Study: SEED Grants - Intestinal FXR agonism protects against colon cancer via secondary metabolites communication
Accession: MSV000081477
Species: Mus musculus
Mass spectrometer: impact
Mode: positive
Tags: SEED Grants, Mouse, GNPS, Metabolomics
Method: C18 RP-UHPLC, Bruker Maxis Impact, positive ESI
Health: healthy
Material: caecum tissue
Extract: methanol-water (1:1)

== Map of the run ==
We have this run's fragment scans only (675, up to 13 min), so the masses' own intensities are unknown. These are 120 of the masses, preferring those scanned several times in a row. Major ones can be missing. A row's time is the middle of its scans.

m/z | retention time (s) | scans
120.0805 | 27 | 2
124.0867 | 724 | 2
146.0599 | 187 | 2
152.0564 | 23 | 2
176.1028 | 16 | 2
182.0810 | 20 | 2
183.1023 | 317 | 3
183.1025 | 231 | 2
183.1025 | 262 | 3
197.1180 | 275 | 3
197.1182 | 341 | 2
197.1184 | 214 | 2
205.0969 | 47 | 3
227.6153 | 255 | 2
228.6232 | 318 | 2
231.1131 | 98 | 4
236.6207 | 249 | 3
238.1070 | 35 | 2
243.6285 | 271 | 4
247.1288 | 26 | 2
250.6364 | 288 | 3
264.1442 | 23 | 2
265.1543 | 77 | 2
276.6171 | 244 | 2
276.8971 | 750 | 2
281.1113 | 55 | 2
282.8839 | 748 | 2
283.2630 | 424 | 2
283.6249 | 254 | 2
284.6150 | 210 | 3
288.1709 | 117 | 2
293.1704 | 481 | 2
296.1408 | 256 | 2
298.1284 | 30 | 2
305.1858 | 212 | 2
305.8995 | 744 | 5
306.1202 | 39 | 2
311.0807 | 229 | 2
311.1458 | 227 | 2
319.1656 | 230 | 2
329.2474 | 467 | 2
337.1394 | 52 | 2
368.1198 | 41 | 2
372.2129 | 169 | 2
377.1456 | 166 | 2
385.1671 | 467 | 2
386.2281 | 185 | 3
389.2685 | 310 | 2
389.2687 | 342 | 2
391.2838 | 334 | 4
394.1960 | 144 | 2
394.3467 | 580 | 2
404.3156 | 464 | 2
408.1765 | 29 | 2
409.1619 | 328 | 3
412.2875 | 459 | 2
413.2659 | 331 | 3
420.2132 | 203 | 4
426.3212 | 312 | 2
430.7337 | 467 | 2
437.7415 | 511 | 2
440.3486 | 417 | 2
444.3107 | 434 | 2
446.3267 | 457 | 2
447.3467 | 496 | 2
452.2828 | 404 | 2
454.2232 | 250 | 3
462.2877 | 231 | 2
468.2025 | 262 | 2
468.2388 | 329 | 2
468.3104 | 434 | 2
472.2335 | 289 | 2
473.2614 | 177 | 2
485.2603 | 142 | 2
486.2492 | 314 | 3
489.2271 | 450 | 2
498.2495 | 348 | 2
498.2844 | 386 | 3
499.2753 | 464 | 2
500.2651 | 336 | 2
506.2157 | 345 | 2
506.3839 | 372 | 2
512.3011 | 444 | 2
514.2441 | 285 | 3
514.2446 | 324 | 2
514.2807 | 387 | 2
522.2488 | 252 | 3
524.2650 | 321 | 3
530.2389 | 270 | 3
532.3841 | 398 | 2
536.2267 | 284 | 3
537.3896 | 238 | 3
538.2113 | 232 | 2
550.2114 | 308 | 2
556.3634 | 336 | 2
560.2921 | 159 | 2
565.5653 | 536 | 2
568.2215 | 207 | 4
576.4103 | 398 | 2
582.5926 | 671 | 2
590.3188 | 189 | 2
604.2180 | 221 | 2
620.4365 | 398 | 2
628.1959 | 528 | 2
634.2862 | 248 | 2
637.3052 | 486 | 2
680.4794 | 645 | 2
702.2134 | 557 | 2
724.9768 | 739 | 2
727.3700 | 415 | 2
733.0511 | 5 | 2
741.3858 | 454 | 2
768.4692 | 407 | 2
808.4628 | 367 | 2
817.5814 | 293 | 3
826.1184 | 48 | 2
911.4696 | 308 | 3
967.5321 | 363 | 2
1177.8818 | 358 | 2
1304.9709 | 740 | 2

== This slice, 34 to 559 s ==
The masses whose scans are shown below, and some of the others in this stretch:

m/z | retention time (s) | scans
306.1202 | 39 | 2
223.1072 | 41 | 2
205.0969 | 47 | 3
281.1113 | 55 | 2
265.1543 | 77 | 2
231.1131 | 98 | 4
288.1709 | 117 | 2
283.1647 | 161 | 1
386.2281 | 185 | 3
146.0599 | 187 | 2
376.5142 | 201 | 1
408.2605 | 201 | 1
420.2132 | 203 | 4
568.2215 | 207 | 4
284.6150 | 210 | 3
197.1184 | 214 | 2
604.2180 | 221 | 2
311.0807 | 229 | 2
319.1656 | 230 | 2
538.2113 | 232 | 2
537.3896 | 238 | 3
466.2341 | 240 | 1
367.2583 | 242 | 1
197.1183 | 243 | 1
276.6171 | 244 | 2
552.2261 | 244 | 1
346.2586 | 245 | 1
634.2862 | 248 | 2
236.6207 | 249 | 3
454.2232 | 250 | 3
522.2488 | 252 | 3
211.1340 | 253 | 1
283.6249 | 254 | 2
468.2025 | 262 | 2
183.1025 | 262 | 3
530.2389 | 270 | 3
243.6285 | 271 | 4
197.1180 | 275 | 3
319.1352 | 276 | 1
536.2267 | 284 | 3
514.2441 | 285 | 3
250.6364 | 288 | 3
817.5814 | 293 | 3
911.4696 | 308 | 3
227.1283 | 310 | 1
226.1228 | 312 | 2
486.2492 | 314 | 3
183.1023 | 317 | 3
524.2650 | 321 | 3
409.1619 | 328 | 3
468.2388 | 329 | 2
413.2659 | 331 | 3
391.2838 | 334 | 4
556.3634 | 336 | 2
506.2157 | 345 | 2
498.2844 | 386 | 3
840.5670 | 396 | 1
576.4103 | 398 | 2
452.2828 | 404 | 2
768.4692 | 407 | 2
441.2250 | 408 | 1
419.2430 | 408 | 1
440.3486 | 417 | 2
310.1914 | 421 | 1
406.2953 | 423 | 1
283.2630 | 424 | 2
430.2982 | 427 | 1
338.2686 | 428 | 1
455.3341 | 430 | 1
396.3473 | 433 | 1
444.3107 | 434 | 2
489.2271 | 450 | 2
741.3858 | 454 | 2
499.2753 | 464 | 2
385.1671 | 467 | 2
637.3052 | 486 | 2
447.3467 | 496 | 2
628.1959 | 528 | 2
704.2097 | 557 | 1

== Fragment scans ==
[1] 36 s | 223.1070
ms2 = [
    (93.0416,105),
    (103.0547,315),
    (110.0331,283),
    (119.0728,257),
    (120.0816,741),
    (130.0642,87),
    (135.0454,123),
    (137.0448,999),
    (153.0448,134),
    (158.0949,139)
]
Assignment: Ion formula C11H15N2O3+; adduct and structure open. A better scan would help confirm this.

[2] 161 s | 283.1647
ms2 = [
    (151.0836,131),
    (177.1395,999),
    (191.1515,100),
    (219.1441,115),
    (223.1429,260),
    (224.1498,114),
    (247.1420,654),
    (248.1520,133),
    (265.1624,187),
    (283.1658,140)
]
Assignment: Tentative composition C14H23N2O4+. A better scan would help confirm this.

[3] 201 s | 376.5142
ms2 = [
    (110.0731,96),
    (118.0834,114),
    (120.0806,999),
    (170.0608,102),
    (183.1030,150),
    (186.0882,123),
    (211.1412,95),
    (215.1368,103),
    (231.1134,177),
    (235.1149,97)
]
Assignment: Fragments with one fitting formula: 120.0806 C8H10N+. No formula scored well. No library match.

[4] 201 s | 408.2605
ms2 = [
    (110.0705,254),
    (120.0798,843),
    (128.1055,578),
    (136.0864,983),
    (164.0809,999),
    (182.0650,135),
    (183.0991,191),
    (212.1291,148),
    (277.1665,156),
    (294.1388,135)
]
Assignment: Fragments with one fitting formula: 164.0809 C8H10N3O+, 136.0864 C7H10N3+, 110.0705 C5H8N3+. No formula scored well. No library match.

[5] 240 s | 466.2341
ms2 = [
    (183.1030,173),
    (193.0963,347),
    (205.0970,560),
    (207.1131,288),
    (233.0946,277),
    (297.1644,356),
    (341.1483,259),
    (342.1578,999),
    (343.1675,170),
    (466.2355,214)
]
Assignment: Tentative composition C26H32N3O5+. A better scan would help confirm this.
Annotated peaks:
  466.2355 = precursor
  342.1578 = C19H22N2O4+•
  341.1483 = C19H21N2O4+
  207.1131 = C11H15N2O2+
  205.0970 = C11H13N2O2+
  193.0963 = C10H13N2O2+
  183.1030 = C13H13N+•

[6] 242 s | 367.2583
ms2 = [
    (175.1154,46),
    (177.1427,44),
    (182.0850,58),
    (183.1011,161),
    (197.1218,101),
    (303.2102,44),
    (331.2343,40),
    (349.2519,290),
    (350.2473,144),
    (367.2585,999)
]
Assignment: Ion formula C20H35N2O4+; adduct and structure open. A better scan would help confirm this.

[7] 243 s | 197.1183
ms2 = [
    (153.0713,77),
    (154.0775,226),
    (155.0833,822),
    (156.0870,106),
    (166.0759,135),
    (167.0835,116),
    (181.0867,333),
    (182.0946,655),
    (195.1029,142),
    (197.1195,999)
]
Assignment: Mass differences fit CH5N to 166.0759. No formula scored well. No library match.

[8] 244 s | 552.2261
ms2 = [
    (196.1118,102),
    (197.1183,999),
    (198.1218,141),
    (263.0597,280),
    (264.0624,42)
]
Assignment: Tentative composition C23H38NO14+. A better scan would help confirm this.

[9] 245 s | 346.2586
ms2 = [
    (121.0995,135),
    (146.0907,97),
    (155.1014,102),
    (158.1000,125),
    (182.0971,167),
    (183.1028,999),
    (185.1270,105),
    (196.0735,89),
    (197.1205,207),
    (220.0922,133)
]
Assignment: Tentative composition C18H36NO5+. A better scan would help confirm this.

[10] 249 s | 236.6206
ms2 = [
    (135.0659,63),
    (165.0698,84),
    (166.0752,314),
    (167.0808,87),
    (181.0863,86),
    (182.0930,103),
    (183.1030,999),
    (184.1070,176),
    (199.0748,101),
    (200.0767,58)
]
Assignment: No formula scored well. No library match.

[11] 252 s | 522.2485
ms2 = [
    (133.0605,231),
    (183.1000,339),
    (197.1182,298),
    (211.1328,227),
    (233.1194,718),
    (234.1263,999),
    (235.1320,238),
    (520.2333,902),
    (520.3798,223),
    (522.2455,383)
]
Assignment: Tentative composition C30H36NO7+.

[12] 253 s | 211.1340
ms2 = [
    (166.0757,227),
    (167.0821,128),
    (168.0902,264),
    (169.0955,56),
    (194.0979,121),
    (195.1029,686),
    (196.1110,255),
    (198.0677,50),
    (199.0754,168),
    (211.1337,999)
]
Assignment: Mass differences fit C2H7N to 166.0757. No formula scored well. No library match.

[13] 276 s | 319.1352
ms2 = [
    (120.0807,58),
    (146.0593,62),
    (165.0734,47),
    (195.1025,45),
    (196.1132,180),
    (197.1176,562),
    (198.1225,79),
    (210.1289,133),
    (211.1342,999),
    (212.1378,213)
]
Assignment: Fragments with one fitting formula: 146.0593 C9H8NO+. No formula scored well. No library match.

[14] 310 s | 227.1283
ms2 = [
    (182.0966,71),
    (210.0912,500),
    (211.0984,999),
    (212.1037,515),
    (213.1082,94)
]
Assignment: Tentative composition C12H19O4+. Possibly formed in the source.

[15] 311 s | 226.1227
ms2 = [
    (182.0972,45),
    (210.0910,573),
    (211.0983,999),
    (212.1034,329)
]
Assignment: Tentative composition C15H16NO+.
Annotated peaks:
  211.0983 = C14H13NO+•
  210.0910 = C14H12NO+ (CH4 lost)

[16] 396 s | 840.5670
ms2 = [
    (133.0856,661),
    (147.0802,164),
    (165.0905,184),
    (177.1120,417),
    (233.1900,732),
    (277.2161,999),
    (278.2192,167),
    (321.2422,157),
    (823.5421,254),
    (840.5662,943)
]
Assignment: [M+NH4]+ of C42H78O15; a weak lead is Triton X-100.14, CC(C)(C)CC(C)(C)c1ccc(OCCOCCOCCOCCOCCOCCOCCOCCOCCOCCOCCOCCOCCOCCO)cc1 or something close to it.
Annotated peaks:
  840.5662 = precursor
  823.5421 = C42H79O15+ (NH3 lost)
  321.2422 = C20H33O3+
  277.2161 = C18H29O2+
  233.1900 = C16H25O+
  177.1120 = C8H17O4+
  165.0905 = C10H13O2+
  147.0802 = C10H11O+
  133.0856 = C6H13O3+
Candidates for C42H78O15 [M+NH4]+, with the chance of each:
  Triton X-100.14, CC(C)(C)CC(C)(C)c1ccc(OCCOCCOCCOCCOCCOCCOCCOCCOCCOCCOCCOCCOCCOCCO)cc1 (37%)
  CCCCCCCCc1ccc(OCCOCCOCCOCCOCCOCCOCCOCCOCCOCCOCCOCCOCCOCCO)cc1 (11%)
  not listed (52%)

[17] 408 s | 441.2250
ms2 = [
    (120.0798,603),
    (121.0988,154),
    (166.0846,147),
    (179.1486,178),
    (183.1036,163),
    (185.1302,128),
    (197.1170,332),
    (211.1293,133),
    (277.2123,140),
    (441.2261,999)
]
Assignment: No formula scored well. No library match.

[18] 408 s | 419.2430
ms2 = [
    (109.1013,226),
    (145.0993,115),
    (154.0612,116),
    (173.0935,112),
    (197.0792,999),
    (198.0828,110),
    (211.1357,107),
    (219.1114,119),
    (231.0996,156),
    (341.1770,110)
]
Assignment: Ion formula C24H35O6+; adduct and structure open. A better scan would help confirm this.

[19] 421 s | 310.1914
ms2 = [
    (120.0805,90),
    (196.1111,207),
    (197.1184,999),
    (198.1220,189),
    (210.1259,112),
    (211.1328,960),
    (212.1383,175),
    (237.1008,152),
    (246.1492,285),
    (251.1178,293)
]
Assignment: Mass differences fit C3H9N to 251.1178. Fragments with one fitting formula: 120.0805 C8H10N+. No formula scored well. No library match.

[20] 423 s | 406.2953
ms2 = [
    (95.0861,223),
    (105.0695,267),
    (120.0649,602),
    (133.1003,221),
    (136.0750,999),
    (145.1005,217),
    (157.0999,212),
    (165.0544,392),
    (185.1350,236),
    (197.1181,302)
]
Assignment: C24H40NO4+; most likely C24H39NO4 as [M+H]+. No structure assigned.
Annotated peaks:
  165.0544 = C9H9O3+
  157.0999 = C12H13+
  145.1005 = C11H13+
  136.0750 = C8H10NO+
  133.1003 = C10H13+
  120.0649 = C4H10NO3+
  105.0695 = C8H9+
  95.0861 = C7H11+

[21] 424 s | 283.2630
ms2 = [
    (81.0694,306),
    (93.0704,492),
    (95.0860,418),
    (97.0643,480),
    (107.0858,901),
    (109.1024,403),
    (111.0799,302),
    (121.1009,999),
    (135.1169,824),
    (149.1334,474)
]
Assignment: C18H35O2+; most likely C18H34O2 as [M+H]+. No structure assigned.
Annotated peaks:
  135.1169 = C10H15+
  121.1009 = C9H13+
  111.0799 = C7H11O+
  107.0858 = C8H11+
  97.0643 = C6H9O+
  95.0860 = C7H11+
  93.0704 = C7H9+
  81.0694 = C6H9+

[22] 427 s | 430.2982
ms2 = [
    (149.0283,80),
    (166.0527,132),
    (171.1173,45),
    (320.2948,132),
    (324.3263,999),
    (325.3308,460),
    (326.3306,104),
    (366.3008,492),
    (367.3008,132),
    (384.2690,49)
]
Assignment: C23H44NO4S+; most likely C23H43NO4S as [M+H]+. No structure assigned. A better scan would help confirm this.
Annotated peaks:
  366.3008 = C22H40NO3+ (CH4OS lost)
  324.3263 = C21H42NO+
  320.2948 = C21H38NO+
  171.1173 = C13H15+
  166.0527 = C5H12NO3S+

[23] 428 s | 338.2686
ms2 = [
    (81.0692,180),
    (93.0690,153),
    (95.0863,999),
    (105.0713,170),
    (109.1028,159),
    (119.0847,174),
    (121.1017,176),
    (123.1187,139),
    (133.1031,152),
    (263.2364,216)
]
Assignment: Ion formula C20H36NO3+; adduct and structure open. A better scan would help confirm this.
Annotated peaks:
  263.2364 = C18H31O+ (C2H5NO2 lost)
  121.1017 = C9H13+
  119.0847 = C9H11+
  95.0863 = C7H11+
  93.0690 = C7H9+
  81.0692 = C6H9+

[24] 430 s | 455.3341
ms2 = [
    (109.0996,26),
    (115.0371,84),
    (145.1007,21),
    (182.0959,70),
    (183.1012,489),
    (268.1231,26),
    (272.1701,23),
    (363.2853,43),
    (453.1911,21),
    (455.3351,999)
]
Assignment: Tentative composition C24H48NaO6+. A better scan would help confirm this.
Annotated peaks:
  455.3351 = precursor
  363.2853 = C21H40NaO3+ (C3H8O3 lost)
  183.1012 = C10H15O3+
  145.1007 = C11H13+
  115.0371 = C3H8NaO3+

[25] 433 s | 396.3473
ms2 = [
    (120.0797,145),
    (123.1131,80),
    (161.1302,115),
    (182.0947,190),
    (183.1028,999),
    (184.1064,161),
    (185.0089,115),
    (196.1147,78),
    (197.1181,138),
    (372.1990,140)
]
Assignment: Ion formula C24H46NO3+; adduct and structure open. A better scan would help confirm this.

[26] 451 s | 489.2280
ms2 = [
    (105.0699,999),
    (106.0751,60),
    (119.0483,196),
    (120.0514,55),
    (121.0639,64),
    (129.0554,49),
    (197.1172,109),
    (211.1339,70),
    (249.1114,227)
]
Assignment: Tentative composition C30H33O6+. This ion alone may not settle the call.
Annotated peaks:
  249.1114 = C14H17O4+
  197.1172 = C11H17O3+
  121.0639 = C8H9O+
  119.0483 = C8H7O+
  105.0699 = C8H9+

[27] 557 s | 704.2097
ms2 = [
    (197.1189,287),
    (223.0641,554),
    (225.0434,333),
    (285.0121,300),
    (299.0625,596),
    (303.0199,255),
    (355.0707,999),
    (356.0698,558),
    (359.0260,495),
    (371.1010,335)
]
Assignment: Likely siloxane background ion.

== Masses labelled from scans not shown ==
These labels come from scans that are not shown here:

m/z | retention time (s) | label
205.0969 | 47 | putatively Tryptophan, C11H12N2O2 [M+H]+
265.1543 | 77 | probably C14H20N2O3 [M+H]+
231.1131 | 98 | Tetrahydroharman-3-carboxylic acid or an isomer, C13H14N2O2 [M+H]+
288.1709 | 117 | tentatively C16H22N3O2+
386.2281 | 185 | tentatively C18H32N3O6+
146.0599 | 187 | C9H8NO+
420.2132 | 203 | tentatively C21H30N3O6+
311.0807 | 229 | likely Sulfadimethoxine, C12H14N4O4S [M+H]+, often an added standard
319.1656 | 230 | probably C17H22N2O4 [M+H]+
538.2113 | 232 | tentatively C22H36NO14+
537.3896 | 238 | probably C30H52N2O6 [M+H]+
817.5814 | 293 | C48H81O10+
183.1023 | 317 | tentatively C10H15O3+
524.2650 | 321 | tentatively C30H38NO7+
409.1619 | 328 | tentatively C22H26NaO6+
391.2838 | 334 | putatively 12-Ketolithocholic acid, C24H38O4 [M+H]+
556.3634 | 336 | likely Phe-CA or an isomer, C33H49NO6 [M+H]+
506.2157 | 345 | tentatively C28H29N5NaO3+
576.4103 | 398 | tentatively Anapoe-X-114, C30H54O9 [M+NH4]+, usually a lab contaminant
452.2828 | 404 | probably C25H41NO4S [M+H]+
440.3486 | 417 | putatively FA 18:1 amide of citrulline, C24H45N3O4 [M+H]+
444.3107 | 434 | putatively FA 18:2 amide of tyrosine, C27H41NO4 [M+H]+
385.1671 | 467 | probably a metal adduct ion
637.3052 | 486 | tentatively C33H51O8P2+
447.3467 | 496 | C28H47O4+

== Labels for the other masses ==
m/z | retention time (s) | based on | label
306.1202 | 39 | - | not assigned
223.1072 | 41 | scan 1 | probably C11H15N2O3+
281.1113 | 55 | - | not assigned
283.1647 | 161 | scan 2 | tentatively C14H23N2O4+
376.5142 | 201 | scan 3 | not assigned
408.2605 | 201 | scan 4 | not assigned
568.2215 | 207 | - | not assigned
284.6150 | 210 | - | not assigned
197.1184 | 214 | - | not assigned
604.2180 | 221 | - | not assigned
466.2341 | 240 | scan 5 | tentatively C26H32N3O5+
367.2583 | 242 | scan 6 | probably C20H35N2O4+
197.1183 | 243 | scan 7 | not assigned
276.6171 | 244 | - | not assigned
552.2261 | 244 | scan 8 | tentatively C23H38NO14+
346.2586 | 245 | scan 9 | tentatively C18H36NO5+
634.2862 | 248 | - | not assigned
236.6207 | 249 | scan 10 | not assigned
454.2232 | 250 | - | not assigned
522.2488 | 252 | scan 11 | tentatively C30H36NO7+
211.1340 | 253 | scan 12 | not assigned
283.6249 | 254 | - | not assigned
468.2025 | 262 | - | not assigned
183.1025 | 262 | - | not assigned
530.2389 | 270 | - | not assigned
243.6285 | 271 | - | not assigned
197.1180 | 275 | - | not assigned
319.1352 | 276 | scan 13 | not assigned
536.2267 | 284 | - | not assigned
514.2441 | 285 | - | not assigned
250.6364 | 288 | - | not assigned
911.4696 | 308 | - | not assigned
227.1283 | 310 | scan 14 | tentatively C12H19O4+
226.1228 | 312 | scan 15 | tentatively C15H16NO+
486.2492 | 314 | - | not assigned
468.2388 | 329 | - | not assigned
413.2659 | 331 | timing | probably [M+Na]+ of the molecule that gives 391.2838 (putatively 12-Ketolithocholic acid)
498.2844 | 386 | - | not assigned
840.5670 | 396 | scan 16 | tentatively Triton X-100.14 or an isomer, C42H78O15 [M+NH4]+, usually a lab contaminant
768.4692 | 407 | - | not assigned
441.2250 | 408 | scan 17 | not assigned
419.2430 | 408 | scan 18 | probably C24H35O6+
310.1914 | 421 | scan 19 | not assigned
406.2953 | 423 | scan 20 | probably C24H39NO4 [M+H]+
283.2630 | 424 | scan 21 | probably C18H34O2 [M+H]+
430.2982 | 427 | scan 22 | probably C23H43NO4S [M+H]+
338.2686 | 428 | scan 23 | probably C20H36NO3+
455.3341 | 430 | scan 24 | tentatively C24H48NaO6+
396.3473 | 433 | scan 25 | probably C24H46NO3+
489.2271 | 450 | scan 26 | tentatively C30H33O6+
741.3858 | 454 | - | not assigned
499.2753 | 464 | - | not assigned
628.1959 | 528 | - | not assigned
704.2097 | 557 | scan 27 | probably a siloxane background ion

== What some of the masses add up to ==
- At 334 s, 2 masses probably come from one molecule, putatively 12-Ketolithocholic acid (C24H38O4): 391.2838 [M+H]+ and 413.2659 [M+Na]+.